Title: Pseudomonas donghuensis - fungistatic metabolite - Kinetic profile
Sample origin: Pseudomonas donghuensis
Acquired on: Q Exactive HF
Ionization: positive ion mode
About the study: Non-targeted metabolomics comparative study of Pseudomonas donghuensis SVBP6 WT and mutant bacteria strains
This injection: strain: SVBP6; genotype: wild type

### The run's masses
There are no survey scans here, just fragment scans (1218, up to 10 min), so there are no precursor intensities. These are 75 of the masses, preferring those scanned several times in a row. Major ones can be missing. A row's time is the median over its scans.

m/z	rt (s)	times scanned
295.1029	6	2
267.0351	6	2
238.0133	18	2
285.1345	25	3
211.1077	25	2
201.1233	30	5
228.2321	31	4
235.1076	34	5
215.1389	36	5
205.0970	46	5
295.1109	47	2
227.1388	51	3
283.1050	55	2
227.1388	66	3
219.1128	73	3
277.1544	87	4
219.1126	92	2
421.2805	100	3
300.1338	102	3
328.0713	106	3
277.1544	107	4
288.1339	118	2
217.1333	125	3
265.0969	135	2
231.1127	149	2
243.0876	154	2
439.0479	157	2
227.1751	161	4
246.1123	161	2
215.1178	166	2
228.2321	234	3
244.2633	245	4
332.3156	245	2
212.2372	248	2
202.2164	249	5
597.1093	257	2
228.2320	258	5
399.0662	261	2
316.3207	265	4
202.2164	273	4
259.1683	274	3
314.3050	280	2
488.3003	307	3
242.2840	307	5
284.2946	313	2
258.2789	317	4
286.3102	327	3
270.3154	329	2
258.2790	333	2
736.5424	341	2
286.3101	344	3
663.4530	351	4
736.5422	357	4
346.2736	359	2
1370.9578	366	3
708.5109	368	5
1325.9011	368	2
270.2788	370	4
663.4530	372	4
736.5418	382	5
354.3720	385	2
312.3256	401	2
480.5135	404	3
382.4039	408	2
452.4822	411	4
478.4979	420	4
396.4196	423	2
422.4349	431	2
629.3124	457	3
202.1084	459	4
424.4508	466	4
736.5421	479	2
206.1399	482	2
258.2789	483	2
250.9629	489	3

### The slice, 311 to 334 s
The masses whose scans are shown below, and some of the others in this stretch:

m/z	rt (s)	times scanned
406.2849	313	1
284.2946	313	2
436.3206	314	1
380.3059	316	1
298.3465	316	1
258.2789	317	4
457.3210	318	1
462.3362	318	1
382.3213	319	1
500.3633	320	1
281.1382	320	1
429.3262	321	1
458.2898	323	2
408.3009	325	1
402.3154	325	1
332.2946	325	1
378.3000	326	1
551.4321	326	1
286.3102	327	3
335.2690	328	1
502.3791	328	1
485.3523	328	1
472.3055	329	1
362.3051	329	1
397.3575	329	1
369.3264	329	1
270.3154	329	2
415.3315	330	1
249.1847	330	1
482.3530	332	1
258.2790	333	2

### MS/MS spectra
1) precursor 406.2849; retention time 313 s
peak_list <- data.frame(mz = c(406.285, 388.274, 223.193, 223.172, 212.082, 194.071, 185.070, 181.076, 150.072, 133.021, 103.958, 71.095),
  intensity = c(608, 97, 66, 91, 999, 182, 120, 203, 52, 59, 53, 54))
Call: Tentative composition C26H36N3O+.
Peaks:
  406.285 = C26H36N3O+ precursor
  388.274 = C26H34N3+ (loss of H2O)
  212.082 = C12H10N3O+
  194.071 = C12H8N3+
  185.070 = C11H9N2O+
  181.076 = C12H9N2+

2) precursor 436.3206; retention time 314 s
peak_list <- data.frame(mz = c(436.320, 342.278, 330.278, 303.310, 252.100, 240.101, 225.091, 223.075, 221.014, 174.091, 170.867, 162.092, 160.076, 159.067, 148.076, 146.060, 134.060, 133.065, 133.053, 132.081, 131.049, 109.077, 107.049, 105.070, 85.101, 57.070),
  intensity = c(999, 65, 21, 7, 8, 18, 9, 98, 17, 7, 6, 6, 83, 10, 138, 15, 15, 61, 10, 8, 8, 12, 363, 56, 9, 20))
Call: Tentative composition C29H42NO2+.
Peaks:
  436.320 = C29H42NO2+ precursor
  342.278 = C23H36NO+ (loss of C6H6O)
  223.075 = C15H11O2+
  160.076 = C10H10NO+
  148.076 = C9H10NO+
  146.060 = C9H8NO+
  134.060 = C8H8NO+
  133.065 = C9H9O+
  107.049 = C7H7O+
  105.070 = C8H9+
  57.070 = C4H9+

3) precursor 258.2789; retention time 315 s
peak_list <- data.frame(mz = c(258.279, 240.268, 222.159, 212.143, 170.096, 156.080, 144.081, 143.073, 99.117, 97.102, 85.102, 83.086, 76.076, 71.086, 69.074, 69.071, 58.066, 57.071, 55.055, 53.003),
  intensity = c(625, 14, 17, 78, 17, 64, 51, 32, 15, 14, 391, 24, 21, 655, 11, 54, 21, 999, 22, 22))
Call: Ion formula C16H36NO+; adduct and structure open.
Peaks:
  258.279 = C16H36NO+ precursor
  85.102 = C6H13+
  71.086 = C5H11+
  69.071 = C5H9+
  57.071 = C4H9+

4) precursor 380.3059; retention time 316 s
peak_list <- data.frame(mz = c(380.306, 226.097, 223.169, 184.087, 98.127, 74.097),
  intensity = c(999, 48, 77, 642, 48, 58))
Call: Tentative composition C25H38N3+.
Peaks:
  380.306 = C25H38N3+ precursor
  184.087 = C11H10N3+
  74.097 = C4H12N+

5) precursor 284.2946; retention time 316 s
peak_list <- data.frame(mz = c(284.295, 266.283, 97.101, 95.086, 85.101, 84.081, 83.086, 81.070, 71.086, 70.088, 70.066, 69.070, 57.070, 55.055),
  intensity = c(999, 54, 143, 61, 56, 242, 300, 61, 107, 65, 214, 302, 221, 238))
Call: Likely formula C18H37NO ([M+H]+, ion C18H38NO+).
Peaks:
  284.295 = C18H38NO+ precursor
  97.101 = C7H13+
  95.086 = C7H11+
  85.101 = C6H13+
  84.081 = C5H10N+
  83.086 = C6H11+
  81.070 = C6H9+
  71.086 = C5H11+
  70.066 = C4H8N+
  69.070 = C5H9+
  57.070 = C4H9+
  55.055 = C4H7+
Possible structures for C18H37NO [M+H]+ (probability):
  N-octadecylidenehydroxylamine, CCCCCCCCCCCCCCCCCC=NO (0.18)
  none of these (0.82)

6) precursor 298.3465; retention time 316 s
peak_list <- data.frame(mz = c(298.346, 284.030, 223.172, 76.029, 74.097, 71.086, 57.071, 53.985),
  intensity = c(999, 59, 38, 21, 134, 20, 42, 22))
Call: Ion formula C20H44N+; adduct and structure open. Class: Organonitrogen compounds.
Peaks:
  298.346 = C20H44N+ precursor
  74.097 = C4H12N+
  71.086 = C5H11+
  57.071 = C4H9+

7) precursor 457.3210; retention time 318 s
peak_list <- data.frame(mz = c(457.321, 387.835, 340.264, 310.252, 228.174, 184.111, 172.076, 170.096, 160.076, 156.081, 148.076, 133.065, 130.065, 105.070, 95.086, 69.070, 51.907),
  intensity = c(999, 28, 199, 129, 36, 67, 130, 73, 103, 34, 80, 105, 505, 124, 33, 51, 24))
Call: Tentative composition C31H41N2O+. Class: Indoles and derivatives.
Peaks:
  457.321 = C31H41N2O+ precursor
  340.264 = C23H34NO+
  228.174 = C16H22N+
  172.076 = C11H10NO+
  170.096 = C12H12N+
  160.076 = C10H10NO+
  156.081 = C11H10N+
  148.076 = C9H10NO+
  133.065 = C9H9O+
  130.065 = C9H8N+
  105.070 = C8H9+
  95.086 = C7H11+
  69.070 = C5H9+

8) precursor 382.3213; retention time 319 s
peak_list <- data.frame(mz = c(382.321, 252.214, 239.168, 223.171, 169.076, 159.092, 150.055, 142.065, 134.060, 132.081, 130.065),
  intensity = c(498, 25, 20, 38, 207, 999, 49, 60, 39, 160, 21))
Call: Tentative composition C25H40N3+. This ion alone may not settle the call.
Peaks:
  382.321 = C25H40N3+ precursor
  169.076 = C11H9N2+
  159.092 = C10H11N2+
  142.065 = C10H8N+
  132.081 = C9H10N+

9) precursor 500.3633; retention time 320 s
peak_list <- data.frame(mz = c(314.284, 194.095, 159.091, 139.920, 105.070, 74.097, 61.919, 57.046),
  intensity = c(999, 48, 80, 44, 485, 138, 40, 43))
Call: Small ions: 159.091 C10H11N2+, 105.070 C8H9+, 74.097 C4H12N+. Formula candidates: C33H46N3O+, score 0.48. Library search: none.

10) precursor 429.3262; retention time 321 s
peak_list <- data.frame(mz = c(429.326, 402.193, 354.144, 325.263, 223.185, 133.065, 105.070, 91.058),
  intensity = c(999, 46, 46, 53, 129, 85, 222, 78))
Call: Small ions: 133.065 C9H9O+, 105.070 C8H9+. No formula scored well. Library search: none.

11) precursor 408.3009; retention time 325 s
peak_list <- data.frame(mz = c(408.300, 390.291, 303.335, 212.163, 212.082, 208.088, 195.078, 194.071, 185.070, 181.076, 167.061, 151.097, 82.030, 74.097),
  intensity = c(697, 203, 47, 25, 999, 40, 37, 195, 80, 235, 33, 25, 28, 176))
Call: Ion formula C26H38N3O+; adduct and structure open.
Peaks:
  408.300 = C26H38N3O+ precursor
  390.291 = C26H36N3+ (loss of H2O)
  212.082 = C12H10N3O+
  194.071 = C12H8N3+
  185.070 = C11H9N2O+
  181.076 = C12H9N2+
  74.097 = C4H12N+

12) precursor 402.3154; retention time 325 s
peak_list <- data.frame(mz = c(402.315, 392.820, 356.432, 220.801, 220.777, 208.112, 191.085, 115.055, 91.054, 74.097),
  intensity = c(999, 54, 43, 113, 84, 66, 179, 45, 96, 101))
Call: Small ions: 115.055 C9H7+, 91.054 C7H7+. No formula scored well. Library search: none.

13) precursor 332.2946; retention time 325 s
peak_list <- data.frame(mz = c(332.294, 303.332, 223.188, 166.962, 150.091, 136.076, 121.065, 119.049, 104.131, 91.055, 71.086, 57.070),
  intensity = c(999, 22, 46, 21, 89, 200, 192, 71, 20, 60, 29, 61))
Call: Ion formula C22H38NO+; adduct and structure open. Class: Phenols.
Peaks:
  332.294 = C22H38NO+ precursor
  150.091 = C9H12NO+
  136.076 = C8H10NO+
  121.065 = C8H9O+
  119.049 = C8H7O+
  91.055 = C7H7+
  71.086 = C5H11+
  57.070 = C4H9+

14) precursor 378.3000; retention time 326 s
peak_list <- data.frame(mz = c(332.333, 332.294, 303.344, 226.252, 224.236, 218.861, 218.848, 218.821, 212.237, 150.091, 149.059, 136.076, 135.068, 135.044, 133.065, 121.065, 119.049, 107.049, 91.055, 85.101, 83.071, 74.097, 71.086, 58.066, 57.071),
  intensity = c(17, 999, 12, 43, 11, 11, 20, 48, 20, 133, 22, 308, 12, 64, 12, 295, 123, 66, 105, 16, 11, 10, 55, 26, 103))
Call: Ion formula C23H40NO3+; adduct and structure open.
Peaks:
  332.294 = C22H38NO+ (loss of CH2O2)
  226.252 = C15H32N+
  150.091 = C9H12NO+
  136.076 = C8H10NO+
  135.044 = C8H7O2+
  121.065 = C8H9O+
  119.049 = C8H7O+
  107.049 = C7H7O+
  91.055 = C7H7+
  71.086 = C5H11+
  57.071 = C4H9+

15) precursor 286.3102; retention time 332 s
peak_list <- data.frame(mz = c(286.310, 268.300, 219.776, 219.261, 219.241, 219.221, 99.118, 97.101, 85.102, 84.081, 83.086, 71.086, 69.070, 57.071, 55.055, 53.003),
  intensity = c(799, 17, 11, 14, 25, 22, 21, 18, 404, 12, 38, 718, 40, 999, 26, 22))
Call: Ion formula C18H40NO+; adduct and structure open.
Peaks:
  286.310 = C18H40NO+ precursor
  85.102 = C6H13+
  71.086 = C5H11+
  57.071 = C4H9+

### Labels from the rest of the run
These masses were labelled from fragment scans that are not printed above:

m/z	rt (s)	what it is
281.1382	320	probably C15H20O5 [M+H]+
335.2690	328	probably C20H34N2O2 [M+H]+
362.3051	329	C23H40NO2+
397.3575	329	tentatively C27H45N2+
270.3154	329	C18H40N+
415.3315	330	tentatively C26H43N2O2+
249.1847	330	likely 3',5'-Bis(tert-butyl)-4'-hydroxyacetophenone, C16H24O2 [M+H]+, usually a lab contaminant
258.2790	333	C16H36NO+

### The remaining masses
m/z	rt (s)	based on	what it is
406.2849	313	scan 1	tentatively C26H36N3O+
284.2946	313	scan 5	probably C18H37NO [M+H]+
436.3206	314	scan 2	tentatively C29H42NO2+
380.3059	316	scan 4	tentatively C25H38N3+
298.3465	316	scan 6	C20H44N+
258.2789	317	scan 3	C16H36NO+
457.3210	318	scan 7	tentatively C31H41N2O+
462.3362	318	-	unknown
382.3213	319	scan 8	tentatively C25H40N3+
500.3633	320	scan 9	unknown
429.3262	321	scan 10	unknown
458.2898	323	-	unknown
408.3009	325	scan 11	C26H38N3O+
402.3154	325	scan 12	unknown
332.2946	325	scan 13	C22H38NO+
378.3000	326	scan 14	C23H40NO3+
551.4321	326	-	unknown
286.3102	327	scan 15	C18H40NO+
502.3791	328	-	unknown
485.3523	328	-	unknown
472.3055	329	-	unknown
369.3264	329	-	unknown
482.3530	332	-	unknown